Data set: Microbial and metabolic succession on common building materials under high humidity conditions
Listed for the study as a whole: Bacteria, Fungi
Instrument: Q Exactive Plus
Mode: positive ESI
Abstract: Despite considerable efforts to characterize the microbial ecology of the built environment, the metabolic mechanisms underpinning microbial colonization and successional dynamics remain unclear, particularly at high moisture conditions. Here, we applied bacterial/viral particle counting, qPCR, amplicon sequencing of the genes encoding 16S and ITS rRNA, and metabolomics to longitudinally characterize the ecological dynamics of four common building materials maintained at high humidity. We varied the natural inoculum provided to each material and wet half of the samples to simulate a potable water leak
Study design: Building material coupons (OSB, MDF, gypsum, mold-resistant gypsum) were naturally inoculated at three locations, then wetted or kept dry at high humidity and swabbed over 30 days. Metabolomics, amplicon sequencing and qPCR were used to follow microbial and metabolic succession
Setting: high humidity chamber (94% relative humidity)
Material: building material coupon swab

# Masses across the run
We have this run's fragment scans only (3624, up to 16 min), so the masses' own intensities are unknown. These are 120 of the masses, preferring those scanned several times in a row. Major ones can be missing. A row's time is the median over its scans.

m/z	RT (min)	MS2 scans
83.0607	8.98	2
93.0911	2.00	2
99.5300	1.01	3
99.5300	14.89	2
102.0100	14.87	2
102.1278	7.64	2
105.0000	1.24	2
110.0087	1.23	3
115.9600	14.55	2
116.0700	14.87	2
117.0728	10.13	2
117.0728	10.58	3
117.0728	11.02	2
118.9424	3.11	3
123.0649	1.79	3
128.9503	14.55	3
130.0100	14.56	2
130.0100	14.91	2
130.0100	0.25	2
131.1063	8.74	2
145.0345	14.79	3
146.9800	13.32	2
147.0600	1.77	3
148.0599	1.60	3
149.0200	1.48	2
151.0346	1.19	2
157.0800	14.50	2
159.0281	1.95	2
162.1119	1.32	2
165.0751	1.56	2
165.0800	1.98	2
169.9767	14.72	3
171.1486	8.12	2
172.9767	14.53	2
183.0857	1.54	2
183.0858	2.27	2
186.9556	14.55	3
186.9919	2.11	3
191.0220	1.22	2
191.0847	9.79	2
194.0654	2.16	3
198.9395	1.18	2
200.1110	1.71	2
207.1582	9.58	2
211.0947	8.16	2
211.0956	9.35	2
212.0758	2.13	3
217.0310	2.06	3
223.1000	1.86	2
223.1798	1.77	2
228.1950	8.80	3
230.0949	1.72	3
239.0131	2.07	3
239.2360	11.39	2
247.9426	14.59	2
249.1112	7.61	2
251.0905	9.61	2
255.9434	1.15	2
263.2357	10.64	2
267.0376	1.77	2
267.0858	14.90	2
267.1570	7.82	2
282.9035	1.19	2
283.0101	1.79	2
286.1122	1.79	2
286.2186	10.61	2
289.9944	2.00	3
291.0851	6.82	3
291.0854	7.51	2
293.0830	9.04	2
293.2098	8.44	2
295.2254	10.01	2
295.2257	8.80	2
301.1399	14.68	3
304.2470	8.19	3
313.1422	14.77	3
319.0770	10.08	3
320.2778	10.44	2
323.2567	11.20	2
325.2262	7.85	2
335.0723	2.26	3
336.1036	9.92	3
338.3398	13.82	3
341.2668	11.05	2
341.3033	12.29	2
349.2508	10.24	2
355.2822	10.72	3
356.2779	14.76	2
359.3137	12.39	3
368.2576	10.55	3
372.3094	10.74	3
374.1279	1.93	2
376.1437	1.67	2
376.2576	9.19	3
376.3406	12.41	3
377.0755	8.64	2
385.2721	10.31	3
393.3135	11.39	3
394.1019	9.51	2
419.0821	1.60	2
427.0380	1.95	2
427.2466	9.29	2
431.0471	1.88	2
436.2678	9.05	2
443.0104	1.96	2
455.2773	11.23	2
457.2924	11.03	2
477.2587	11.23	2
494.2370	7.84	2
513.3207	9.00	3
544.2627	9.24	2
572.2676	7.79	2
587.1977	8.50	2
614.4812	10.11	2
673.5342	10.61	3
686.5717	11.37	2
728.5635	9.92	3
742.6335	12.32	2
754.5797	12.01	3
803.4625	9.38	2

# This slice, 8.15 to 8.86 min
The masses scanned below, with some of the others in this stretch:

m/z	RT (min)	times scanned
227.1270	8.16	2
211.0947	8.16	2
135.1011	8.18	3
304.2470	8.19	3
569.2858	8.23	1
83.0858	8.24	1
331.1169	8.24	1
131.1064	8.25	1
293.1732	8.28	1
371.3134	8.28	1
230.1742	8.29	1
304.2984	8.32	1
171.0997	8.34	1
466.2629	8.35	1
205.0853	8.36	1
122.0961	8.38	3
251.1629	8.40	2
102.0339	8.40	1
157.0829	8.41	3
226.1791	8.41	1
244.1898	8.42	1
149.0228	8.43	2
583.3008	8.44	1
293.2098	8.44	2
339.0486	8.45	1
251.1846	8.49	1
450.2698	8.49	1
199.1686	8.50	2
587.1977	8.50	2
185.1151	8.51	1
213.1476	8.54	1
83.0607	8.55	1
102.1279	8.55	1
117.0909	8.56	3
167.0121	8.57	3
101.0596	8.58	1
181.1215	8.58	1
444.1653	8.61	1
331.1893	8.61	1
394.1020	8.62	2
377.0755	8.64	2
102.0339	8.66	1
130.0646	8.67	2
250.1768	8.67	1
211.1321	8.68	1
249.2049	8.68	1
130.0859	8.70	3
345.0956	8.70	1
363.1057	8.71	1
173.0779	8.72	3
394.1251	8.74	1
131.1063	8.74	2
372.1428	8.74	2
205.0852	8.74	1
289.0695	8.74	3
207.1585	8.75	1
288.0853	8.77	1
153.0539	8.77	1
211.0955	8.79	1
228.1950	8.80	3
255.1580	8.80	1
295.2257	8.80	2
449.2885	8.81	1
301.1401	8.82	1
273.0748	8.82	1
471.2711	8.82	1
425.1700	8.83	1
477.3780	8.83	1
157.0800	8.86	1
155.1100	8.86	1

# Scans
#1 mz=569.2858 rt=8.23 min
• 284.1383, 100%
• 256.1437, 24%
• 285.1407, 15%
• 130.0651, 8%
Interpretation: Composition C32H37N6O4+; not identified further. Estimated probability 1.00.
Peak assignments: 284.1383 = C16H18N3O2+ | 256.1437 = C15H18N3O+ | 130.0651 = C9H8N+

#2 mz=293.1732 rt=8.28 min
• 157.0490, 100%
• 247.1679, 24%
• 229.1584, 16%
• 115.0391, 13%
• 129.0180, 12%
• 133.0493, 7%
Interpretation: Composition C17H25O4+; not identified further. Estimated probability 0.94.
Peak assignments: 247.1679 = C16H23O2+ loss of CH2O2 | 229.1584 = C16H21O+ loss of CH2O2 + H2O | 157.0490 = C7H9O4+ loss of C10H16 | 133.0493 = C5H9O4+ loss of C12H16 | 129.0180 = C5H5O4+ loss of C12H20 | 115.0391 = C5H7O3+ loss of C12H18O

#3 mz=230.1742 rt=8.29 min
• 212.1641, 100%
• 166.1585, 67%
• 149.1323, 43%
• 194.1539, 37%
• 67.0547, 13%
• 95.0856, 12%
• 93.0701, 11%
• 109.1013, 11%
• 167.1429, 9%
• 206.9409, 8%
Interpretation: Likely formula C12H23NO3 ([M+H]+, ion C12H24NO3+). Estimated probability 0.94.
Peak assignments: 212.1641 = C12H22NO2+ loss of H2O | 194.1539 = C12H20NO+ loss of 2 H2O | 167.1429 = C11H19O+ loss of CH5NO2 | 166.1585 = C11H20N+ loss of CH2O2 + H2O | 149.1323 = C11H17+ | 109.1013 = C8H13+ loss of C4H11NO3 | 95.0856 = C7H11+ loss of C5H13NO3 | 93.0701 = C7H9+ | 67.0547 = C5H7+ loss of C7H17NO3
Ranked candidates for C12H23NO3 [M+H]+: 12-amino-12-oxododecanoic acid, NC(=O)CCCCCCCCCCC(=O)O (in silico) 21% | not listed 79%

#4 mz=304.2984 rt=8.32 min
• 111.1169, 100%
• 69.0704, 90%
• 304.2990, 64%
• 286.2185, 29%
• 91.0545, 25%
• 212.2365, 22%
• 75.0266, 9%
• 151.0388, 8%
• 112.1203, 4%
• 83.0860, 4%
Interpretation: Benzododecinium, CCCCCCCCCCCC[N+](C)(C)Cc1ccccc1 or a close isomer (C21H38N, [M]+). Estimated probability 0.92.
Peak assignments: 304.2990 = C21H38N+ (precursor) | 212.2365 = C14H30N+ loss of C7H8 | 111.1169 = C8H15+ loss of C13H23N | 91.0545 = C7H7+ | 83.0860 = C6H11+ | 69.0704 = C5H9+

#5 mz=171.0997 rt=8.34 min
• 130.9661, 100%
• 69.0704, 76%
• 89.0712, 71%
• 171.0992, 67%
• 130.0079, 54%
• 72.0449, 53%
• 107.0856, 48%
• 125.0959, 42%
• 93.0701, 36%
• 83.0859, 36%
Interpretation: By mass alone: 125.0959 C8H13O+, 107.0856 C8H11+. Formula: undetermined. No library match.

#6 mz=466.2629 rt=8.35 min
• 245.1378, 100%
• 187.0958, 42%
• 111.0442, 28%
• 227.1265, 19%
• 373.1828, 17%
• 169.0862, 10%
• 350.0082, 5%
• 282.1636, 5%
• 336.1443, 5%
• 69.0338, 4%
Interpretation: Likely formula C21H36O10 ([M+NH4]+, ion C21H40NO10+). Estimated probability 0.95.
Peak assignments: 245.1378 = C12H21O5+ | 227.1265 = C12H19O4+ | 187.0958 = C9H15O4+ | 169.0862 = C9H13O3+ | 111.0442 = C6H7O2+ | 69.0338 = C4H5O+
Ranked candidates for C21H36O10 [M+NH4]+: CC(O)COC(=O)CCCCC(=O)OCC(C)OC(=O)CCCCC(=O)OCC(C)O (in silico) 6% | CC(COC(=O)CCCCC(=O)O)OCC(C)OCC(C)OC(=O)CCCCC(=O)O 4% | not listed 90%

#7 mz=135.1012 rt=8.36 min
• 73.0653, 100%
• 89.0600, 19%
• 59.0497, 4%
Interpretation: [M+H]+ of C6H14O3, probably 2-(2-Ethoxyethoxy)ethanol, CCOCCOCCO. Estimated probability 0.80. Class: Organooxygen compounds.
Peak assignments: 89.0600 = C4H9O2+ loss of C2H6O | 73.0653 = C4H9O+ (piece *CCOCC) | 59.0497 = C3H7O+ loss of C3H8O2
Ranked candidates for C6H14O3 [M+H]+: 2-(2-Ethoxyethoxy)ethanol, CCOCCOCCO 80% | not listed 20%

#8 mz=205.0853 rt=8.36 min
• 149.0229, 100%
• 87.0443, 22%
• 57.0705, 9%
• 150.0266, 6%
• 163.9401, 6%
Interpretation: Tentatively Monobutyl phthalate, CCCCOC(=O)c1ccccc1C(=O)O (C12H14O4, [M+H-H2O]+). Estimated probability 0.66.
Peak assignments: 149.0229 = C8H5O3+ loss of C4H8 | 87.0443 = C4H7O2+ loss of C8H6O | 57.0705 = C4H9+ loss of C8H4O3
Ranked candidates for C12H14O4 [M+H-H2O]+: Monobutyl phthalate, CCCCOC(=O)c1ccccc1C(=O)O 66% | not listed 34%

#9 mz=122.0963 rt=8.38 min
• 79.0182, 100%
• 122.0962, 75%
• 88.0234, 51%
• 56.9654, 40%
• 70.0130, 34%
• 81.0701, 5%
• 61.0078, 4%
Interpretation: Composition C8H12N+; not identified further. This scan alone may not settle the call. Much of the strong signal is not assigned to this ion.

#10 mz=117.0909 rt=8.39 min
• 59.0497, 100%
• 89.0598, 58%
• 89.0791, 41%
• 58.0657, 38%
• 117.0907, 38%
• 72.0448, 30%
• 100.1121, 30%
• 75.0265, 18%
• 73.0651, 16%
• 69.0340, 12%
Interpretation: Tentative composition C6H13O2+. Estimated probability 0.76.
Peak assignments: 117.0907 = C6H13O2+ (precursor) | 89.0598 = C4H9O2+ loss of C2H4 | 73.0651 = C4H9O+ loss of C2H4O | 69.0340 = C4H5O+ | 59.0497 = C3H7O+ loss of C3H6O

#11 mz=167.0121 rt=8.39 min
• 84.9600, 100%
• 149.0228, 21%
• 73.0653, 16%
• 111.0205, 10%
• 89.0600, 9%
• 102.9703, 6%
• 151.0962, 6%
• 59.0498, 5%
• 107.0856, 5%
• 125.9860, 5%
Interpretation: By mass alone: 59.0498 C3H7O+. Formula: undetermined. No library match.

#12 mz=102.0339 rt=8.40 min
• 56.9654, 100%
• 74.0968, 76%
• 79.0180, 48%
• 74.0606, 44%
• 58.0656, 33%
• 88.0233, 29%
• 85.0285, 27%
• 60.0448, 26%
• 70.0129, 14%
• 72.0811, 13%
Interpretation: Formula: undetermined. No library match.

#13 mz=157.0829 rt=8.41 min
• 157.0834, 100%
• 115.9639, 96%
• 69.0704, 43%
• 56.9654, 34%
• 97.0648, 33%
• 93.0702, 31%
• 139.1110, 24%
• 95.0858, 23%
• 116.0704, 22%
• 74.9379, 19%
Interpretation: Tentative composition C6H14NaO3+. Another ion of the same compound would help confirm this. Much of the strong signal is not assigned to this ion.

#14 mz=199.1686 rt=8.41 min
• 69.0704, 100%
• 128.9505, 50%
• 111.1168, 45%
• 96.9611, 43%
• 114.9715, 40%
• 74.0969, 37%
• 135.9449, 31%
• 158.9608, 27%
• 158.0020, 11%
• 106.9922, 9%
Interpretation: Likely formula C12H22O2 ([M+H]+, ion C12H23O2+). Much of the strong signal is not assigned to this ion.

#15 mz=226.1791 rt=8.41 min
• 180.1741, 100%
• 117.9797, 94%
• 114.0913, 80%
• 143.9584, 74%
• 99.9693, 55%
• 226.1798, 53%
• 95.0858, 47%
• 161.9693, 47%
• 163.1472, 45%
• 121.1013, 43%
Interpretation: Composition C13H24NO2+; not identified further. Estimated probability 0.93.
Peak assignments: 226.1798 = C13H24NO2+ (precursor) | 180.1741 = C12H22N+ loss of CH2O2 | 163.1472 = C12H19+ loss of CH5NO2 | 121.1013 = C9H13+ loss of C4H11NO2 | 114.0913 = C6H12NO+ loss of C7H12O | 95.0858 = C7H11+ loss of C6H13NO2

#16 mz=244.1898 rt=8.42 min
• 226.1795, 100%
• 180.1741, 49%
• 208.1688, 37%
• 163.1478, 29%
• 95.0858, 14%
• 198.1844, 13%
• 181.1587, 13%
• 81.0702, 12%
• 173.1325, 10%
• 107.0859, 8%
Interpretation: Likely formula C13H25NO3 ([M+H]+, ion C13H26NO3+). Estimated probability 0.98. Class: Fatty Acyls.
Peak assignments: 226.1795 = C13H24NO2+ loss of H2O | 208.1688 = C13H22NO+ loss of 2 H2O | 198.1844 = C12H24NO+ loss of CH2O2 | 181.1587 = C12H21O+ loss of CH5NO2 | 180.1741 = C12H22N+ loss of CH2O2 + H2O | 173.1325 = C13H17+ | 163.1478 = C12H19+ | 107.0859 = C8H11+ | 95.0858 = C7H11+ loss of C6H15NO3 | 81.0702 = C6H9+ loss of C7H17NO3
Ranked candidates for C13H25NO3 [M+H]+: 13-amino-13-oxotridecanoic acid, NC(=O)CCCCCCCCCCCC(=O)O (in silico) 21% | not listed 79%

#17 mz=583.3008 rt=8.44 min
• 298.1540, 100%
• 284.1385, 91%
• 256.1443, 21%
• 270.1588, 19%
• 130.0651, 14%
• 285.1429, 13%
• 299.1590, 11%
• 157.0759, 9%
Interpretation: Composition C33H39N6O4+; not identified further. Estimated probability 1.00.
Peak assignments: 298.1540 = C17H20N3O2+ | 284.1385 = C16H18N3O2+ | 270.1588 = C16H20N3O+ | 256.1443 = C15H18N3O+ | 157.0759 = C10H9N2+ | 130.0651 = C9H8N+

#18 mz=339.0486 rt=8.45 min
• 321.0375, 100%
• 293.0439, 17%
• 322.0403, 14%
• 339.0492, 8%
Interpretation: Tentative composition C18H11O7+. Estimated probability 0.68.
Peak assignments: 339.0492 = C18H11O7+ (precursor) | 293.0439 = C17H9O5+ loss of CH2O2

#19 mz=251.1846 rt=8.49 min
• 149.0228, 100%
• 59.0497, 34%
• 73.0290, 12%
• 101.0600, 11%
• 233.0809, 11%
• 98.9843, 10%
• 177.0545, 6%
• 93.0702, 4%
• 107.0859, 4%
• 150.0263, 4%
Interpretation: By mass alone: 59.0497 C3H7O+. Formula: undetermined. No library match.

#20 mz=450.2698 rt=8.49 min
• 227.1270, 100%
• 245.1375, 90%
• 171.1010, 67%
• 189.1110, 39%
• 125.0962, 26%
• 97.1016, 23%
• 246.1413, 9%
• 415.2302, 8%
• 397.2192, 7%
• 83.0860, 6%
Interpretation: Tentative composition C21H40NO9+.
Peak assignments: 415.2302 = C21H35O8+ loss of H2O + NH3 | 245.1375 = C12H21O5+ | 227.1270 = C12H19O4+ | 189.1110 = C9H17O4+ | 171.1010 = C9H15O3+ | 125.0962 = C8H13O+ | 97.1016 = C7H13+ | 83.0860 = C6H11+

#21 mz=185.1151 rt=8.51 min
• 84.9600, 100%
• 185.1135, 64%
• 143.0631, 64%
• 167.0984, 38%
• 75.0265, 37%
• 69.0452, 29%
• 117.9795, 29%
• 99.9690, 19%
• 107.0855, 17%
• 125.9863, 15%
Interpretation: Formula: undetermined. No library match.

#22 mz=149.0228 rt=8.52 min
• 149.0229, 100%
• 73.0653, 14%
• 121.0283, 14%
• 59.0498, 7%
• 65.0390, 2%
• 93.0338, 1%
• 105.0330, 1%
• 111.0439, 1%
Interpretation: Composition C8H5O3+; not identified further.

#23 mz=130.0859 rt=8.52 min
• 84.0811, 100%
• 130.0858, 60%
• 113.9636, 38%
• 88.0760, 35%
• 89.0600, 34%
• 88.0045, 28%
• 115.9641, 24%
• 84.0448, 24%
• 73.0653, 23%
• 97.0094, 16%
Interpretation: Composition C6H12NO2+; not identified further. Estimated probability 1.00. Class: Carboxylic acids and derivatives.
Peak assignments: 130.0858 = C6H12NO2+ (precursor) | 89.0600 = C4H9O2+ loss of C2H3N | 88.0760 = C4H10NO+ loss of C2H2O | 84.0811 = C5H10N+ loss of CH2O2 | 84.0448 = C4H6NO+ loss of C2H6O | 73.0653 = C4H9O+ loss of C2H3NO

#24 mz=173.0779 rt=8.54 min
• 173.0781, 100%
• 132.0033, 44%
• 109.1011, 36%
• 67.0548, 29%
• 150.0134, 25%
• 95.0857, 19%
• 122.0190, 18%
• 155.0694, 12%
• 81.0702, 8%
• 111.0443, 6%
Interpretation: Tentative composition C6H14NaO4+. This scan alone may not settle the call.

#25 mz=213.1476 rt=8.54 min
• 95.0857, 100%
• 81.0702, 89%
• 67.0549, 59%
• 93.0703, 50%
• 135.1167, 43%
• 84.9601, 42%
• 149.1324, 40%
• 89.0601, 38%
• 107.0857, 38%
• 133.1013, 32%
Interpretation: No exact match. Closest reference: FA 18:1;O2 ([M+H-H2O]+ 297.2424), shifted by -84.0939 (-C6H12). Ion formula C12H21O3+. The scaffold is a hypothesis.
Peak assignments: 149.1324 = C11H17+ loss of CH2O2 + H2O | 135.1167 = C10H15+ loss of C2H6O3 | 133.1013 = C10H13+ | 107.0857 = C8H11+ loss of C4H10O3 | 95.0857 = C7H11+ loss of C5H10O3 | 93.0703 = C7H9+ loss of C5H12O3 | 81.0702 = C6H9+ loss of C6H12O3 | 67.0549 = C5H7+ loss of C7H14O3

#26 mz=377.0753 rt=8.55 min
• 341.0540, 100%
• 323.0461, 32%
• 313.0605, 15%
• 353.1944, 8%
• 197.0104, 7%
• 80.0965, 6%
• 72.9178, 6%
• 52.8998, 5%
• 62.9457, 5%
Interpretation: Losses from the precursor: 2 H2O to 341.0540, CH2O2 + H2O to 313.0605. Formula candidates: C20H13N2O6+, score 0.32. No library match.

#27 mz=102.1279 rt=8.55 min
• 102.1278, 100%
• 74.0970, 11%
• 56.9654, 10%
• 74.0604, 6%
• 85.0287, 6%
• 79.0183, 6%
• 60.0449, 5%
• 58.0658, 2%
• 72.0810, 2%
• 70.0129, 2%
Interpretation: Tentative composition C6H16N+. This scan alone may not settle the call.

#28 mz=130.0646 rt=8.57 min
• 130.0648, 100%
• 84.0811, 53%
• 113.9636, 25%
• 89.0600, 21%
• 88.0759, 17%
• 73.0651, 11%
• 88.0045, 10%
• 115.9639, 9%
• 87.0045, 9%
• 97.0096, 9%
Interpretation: Tentative composition C9H8N+. This spectrum alone may not be enough to confirm it.

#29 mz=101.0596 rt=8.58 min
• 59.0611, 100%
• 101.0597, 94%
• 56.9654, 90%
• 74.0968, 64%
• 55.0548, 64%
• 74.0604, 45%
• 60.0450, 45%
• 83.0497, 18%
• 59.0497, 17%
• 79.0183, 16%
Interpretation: Composition C5H9O2+; not identified further. May be an in-source fragment. Much of the strong signal is not assigned to this ion.

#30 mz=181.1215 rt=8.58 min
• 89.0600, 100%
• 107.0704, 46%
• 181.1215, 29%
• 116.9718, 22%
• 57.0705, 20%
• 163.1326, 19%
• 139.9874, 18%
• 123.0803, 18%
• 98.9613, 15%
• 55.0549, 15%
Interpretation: Likely formula C11H16O2 ([M+H]+, ion C11H17O2+). Estimated probability 0.81.
Peak assignments: 181.1215 = C11H17O2+ (precursor) | 123.0803 = C8H11O+ loss of C3H6O | 57.0705 = C4H9+ loss of C7H8O2 | 55.0549 = C4H7+ loss of C7H10O2
Ranked candidates for C11H16O2 [M+H]+: Dihydroactinidiolide, CC1(C)CCCC2(C)OC(=O)C=C12 6% | CC1=C(C)C2(C)CC(=O)OC2(C)C1 5% | not listed 89%

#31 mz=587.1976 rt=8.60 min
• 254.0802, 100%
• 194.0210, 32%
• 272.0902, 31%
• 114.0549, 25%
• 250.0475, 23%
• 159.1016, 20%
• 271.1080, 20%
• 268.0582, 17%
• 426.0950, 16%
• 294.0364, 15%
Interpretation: By mass alone: 159.1016 C8H15O3+, 114.0549 C5H8NO2+. Formula: undetermined. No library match.

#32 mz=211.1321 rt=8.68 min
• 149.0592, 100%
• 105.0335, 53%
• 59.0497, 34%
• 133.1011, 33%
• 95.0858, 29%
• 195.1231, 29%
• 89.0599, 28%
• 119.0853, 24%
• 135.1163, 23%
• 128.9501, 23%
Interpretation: Likely formula C12H18O3 ([M+H]+, ion C12H19O3+). Estimated probability 0.93.
Peak assignments: 149.0592 = C9H9O2+ | 135.1163 = C10H15+ loss of C2H4O3 | 133.1011 = C10H13+ loss of C2H6O3 | 119.0853 = C9H11+ loss of C3H8O3 | 105.0335 = C7H5O+ | 95.0858 = C7H11+ loss of C5H8O3 | 59.0497 = C3H7O+ loss of C9H12O2

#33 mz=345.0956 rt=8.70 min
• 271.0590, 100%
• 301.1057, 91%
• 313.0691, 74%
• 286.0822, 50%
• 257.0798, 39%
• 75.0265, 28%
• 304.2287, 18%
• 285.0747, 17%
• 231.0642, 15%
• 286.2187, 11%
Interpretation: [M+H]+, C18H16O7, COC(=O)C1=CC(=O)C=C(OC)C12Oc1cc(C)cc(OC)c1C2=O, Trypacidin [level 2].
Peak assignments: 313.0691 = C17H13O6+ loss of CH4O | 301.1057 = C17H17O5+ loss of CO2 | 286.0822 = C16H14O5+• | 285.0747 = C16H13O5+ (piece *C1=CC(=O)C=C(OC)C12Oc1cc(C)cc(OC)c1C2=O) | 271.0590 = C15H11O5+ loss of C3H6O2 | 257.0798 = C15H13O4+ loss of C3H4O3

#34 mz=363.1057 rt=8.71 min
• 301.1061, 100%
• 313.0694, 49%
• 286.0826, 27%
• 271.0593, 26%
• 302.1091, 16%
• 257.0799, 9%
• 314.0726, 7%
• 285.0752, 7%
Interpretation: Likely formula C18H18O8 ([M+H]+, ion C18H19O8+). Estimated probability 1.00. Class: Benzene and substituted derivatives.
Peak assignments: 313.0694 = C17H13O6+ | 301.1061 = C17H17O5+ loss of CH2O3 | 286.0826 = C16H14O5+• | 285.0752 = C16H13O5+ loss of C2H6O3 | 271.0593 = C15H11O5+ loss of C3H8O3 | 257.0799 = C15H13O4+ loss of C3H6O4
Ranked candidates for C18H18O8 [M+H]+: COC(=O)c1cc(OC)cc(OC)c1Oc1cc(C)cc(O)c1C(=O)O (in silico) 6% | 8'-O-methylasterric acid, COC(=O)c1cc(O)cc(OC)c1Oc1cc(C)cc(OC)c1C(=O)O 5% | not listed 89%

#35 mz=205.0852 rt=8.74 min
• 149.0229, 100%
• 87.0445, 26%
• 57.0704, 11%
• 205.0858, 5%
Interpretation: Composition C12H13O3+; not identified further. Estimated probability 1.00.
Peak assignments: 205.0858 = C12H13O3+ (precursor) | 149.0229 = C8H5O3+ loss of C4H8 | 87.0445 = C4H7O2+ loss of C8H6O | 57.0704 = C4H9+ loss of C8H4O3

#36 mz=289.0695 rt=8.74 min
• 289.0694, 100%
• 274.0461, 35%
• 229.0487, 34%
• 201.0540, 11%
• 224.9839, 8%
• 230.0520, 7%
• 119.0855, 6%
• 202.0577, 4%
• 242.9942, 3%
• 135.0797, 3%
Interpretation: Likely formula C15H12O6 ([M+H]+, ion C15H13O6+). Estimated probability 0.95.
Peak assignments: 289.0694 = C15H13O6+ (precursor) | 274.0461 = C14H10O6+• | 229.0487 = C13H9O4+ loss of C2H4O2 | 201.0540 = C12H9O3+ loss of C3H4O3

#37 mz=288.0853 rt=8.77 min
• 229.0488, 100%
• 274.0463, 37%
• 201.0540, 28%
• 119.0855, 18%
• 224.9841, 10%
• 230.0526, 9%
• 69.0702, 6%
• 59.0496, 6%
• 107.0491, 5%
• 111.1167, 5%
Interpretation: Likely formula C15H10O5 ([M+NH4]+, ion C15H14NO5+). Estimated probability 0.96.
Peak assignments: 229.0488 = C13H9O4+ loss of C2H5NO | 201.0540 = C12H9O3+ loss of C3H5NO2 | 119.0855 = C9H11+ loss of C6H3NO5 | 107.0491 = C7H7O+ loss of C8H7NO4 | 69.0702 = C5H9+ | 59.0496 = C3H7O+

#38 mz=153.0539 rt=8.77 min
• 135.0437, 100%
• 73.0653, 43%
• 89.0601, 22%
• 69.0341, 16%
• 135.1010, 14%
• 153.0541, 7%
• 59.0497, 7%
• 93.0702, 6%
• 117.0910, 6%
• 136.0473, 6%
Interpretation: Likely formula C8H8O3 ([M+H]+, ion C8H9O3+). Estimated probability 0.96.
Peak assignments: 153.0541 = C8H9O3+ (precursor) | 135.0437 = C8H7O2+ loss of H2O | 69.0341 = C4H5O+ loss of C4H4O2

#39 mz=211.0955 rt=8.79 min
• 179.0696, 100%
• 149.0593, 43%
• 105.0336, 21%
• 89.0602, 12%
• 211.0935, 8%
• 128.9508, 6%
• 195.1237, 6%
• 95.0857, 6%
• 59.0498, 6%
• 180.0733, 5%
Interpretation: Likely formula C11H14O4 ([M+H]+, ion C11H15O4+). Estimated probability 0.98.
Peak assignments: 179.0696 = C10H11O3+ loss of CH4O | 149.0593 = C9H9O2+ loss of C2H6O2 | 105.0336 = C7H5O+ loss of C4H10O3 | 95.0857 = C7H11+ loss of C4H4O4 | 89.0602 = C4H9O2+ loss of C7H6O2 | 59.0498 = C3H7O+ loss of C8H8O3

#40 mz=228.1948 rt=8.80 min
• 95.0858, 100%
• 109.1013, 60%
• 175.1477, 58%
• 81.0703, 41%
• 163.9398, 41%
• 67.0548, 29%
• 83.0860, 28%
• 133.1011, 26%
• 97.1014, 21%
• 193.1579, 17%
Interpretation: Composition C13H26NO2+; not identified further. Estimated probability 1.00. Class: Fatty Acyls.
Peak assignments: 193.1579 = C13H21O+ loss of H2O + NH3 | 175.1477 = C13H19+ loss of 2 H2O + NH3 | 133.1011 = C10H13+ | 109.1013 = C8H13+ loss of C5H13NO2 | 97.1014 = C7H13+ loss of C6H13NO2 | 95.0858 = C7H11+ loss of C6H15NO2 | 83.0860 = C6H11+ loss of C7H15NO2 | 81.0703 = C6H9+ loss of C7H17NO2 | 67.0548 = C5H7+ loss of C8H19NO2

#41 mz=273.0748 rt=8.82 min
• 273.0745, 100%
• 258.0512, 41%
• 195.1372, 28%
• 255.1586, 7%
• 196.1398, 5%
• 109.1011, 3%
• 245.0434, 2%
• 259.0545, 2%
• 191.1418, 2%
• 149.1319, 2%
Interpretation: Likely formula C15H12O5 ([M+H]+, ion C15H13O5+). Estimated probability 0.90.
Peak assignments: 273.0745 = C15H13O5+ (precursor) | 258.0512 = C14H10O5+• | 245.0434 = C13H9O5+ loss of C2H4

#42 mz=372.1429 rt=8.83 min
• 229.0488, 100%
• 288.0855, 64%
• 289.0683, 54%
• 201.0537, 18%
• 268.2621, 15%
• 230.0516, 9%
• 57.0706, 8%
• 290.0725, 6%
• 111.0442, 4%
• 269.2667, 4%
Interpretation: Tentative composition C20H22NO6+. Estimated probability 0.61.
Peak assignments: 288.0855 = C15H14NO5+ loss of C5H8O | 229.0488 = C13H9O4+ loss of C7H13NO2 | 201.0537 = C12H9O3+ loss of C8H13NO3 | 111.0442 = C6H7O2+ | 57.0706 = C4H9+

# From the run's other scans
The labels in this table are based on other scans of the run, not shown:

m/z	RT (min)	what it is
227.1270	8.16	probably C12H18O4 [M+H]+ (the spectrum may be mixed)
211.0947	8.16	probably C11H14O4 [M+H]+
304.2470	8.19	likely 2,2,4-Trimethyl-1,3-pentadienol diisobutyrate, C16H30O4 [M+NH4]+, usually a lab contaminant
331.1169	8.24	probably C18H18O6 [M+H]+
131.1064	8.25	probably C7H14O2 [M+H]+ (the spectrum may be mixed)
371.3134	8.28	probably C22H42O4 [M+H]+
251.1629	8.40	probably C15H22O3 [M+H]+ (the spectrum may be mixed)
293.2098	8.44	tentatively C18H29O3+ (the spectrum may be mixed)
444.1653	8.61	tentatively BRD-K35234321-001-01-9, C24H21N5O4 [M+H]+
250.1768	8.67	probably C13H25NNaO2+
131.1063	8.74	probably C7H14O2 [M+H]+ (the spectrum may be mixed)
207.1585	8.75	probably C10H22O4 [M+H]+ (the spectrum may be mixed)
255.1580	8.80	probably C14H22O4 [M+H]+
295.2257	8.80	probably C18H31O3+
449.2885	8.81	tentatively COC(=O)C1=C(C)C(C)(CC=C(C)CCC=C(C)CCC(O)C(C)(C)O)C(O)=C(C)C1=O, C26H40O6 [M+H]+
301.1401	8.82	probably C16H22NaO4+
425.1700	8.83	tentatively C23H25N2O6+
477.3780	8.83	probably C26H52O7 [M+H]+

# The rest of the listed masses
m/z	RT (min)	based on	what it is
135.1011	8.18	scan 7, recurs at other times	likely 2-(2-Ethoxyethoxy)ethanol, C6H14O3 [M+H]+, usually a lab contaminant (perhaps background, or a peak's tail)
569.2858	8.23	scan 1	C32H37N6O4+
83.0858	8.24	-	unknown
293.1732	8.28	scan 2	C17H25O4+
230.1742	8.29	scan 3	probably C12H23NO3 [M+H]+
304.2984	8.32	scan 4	Benzododecinium or an isomer, C21H38N [M]+, usually a lab contaminant
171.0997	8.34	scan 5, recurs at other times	unknown (perhaps background, or a peak's tail)
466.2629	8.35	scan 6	probably C21H36O10 [M+NH4]+
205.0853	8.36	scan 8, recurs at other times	tentatively Monobutyl phthalate, C12H14O4 [M+H-H2O]+, usually a lab contaminant (perhaps background, or a peak's tail)
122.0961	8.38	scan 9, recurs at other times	probably C8H12N+ (the spectrum may be mixed) (perhaps background, or a peak's tail)
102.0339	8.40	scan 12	unknown
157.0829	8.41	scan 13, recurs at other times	tentatively C6H14NaO3+ (the spectrum may be mixed) (perhaps background, or a peak's tail)
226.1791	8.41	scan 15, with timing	probably [M+H-H2O]+ of the molecule that gives 244.1898 (C13H25NO3)
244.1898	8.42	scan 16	probably C13H25NO3 [M+H]+
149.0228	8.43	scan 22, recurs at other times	probably C8H5O3+ (perhaps background, or a peak's tail)
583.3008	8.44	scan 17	C33H39N6O4+
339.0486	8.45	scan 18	tentatively C18H11O7+
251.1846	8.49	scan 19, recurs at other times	unknown (perhaps background, or a peak's tail)
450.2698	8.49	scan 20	tentatively C21H40NO9+
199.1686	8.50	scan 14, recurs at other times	probably C12H22O2 [M+H]+ (the spectrum may be mixed) (perhaps background, or a peak's tail)
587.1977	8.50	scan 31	unknown
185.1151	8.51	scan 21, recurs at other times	unknown (perhaps background, or a peak's tail)
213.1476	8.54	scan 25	C12H21O3+
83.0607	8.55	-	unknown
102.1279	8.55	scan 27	tentatively C6H16N+
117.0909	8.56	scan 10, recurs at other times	tentatively C6H13O2+ (perhaps background, or a peak's tail)
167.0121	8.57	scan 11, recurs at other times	unknown (perhaps background, or a peak's tail)
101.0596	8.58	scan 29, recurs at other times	probably C5H9O2+ (the spectrum may be mixed) (perhaps background, or a peak's tail)
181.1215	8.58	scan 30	probably C11H16O2 [M+H]+
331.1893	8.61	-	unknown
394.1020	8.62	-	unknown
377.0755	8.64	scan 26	unknown
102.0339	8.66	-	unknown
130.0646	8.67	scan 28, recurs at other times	tentatively C9H8N+ (perhaps background, or a peak's tail)
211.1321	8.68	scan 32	probably C12H18O3 [M+H]+
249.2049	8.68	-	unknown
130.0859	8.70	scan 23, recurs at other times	C6H12NO2+ (perhaps background, or a peak's tail)
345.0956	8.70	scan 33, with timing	putatively Trypacidin, C18H16O7 [M+H]+, though it may just be [M+H-H2O]+ of the molecule that gives 363.1057 (C18H18O8)
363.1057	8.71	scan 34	probably C18H18O8 [M+H]+
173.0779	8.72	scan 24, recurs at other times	tentatively C6H14NaO4+ (perhaps background, or a peak's tail)
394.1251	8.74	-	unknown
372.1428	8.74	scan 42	tentatively C20H22NO6+
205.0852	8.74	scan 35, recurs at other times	C12H13O3+ (perhaps background, or a peak's tail)
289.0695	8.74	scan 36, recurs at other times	probably C15H12O6 [M+H]+ (perhaps background, or a peak's tail)
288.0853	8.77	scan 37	probably C15H10O5 [M+NH4]+
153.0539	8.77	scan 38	probably C8H8O3 [M+H]+
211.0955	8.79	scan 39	probably C11H14O4 [M+H]+
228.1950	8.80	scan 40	C13H26NO2+
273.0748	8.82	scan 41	probably C15H12O5 [M+H]+
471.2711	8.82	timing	probably [M+Na]+ of the molecule that gives 449.2885 (C26H40O6)
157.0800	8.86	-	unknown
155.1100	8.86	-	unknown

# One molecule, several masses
- At 8.42 min, 2 masses probably come from one molecule, C13H25NO3: 244.1898 [M+H]+ and 226.1791 [M+H-H2O]+.
- At 8.81 min, 2 masses probably come from one molecule, tentatively COC(=O)C1=C(C)C(C)(CC=C(C)CCC=C(C)CCC(O)C(C)(C)O)C(O)=C(C)C1=O (C26H40O6): 449.2885 [M+H]+ and 471.2711 [M+Na]+.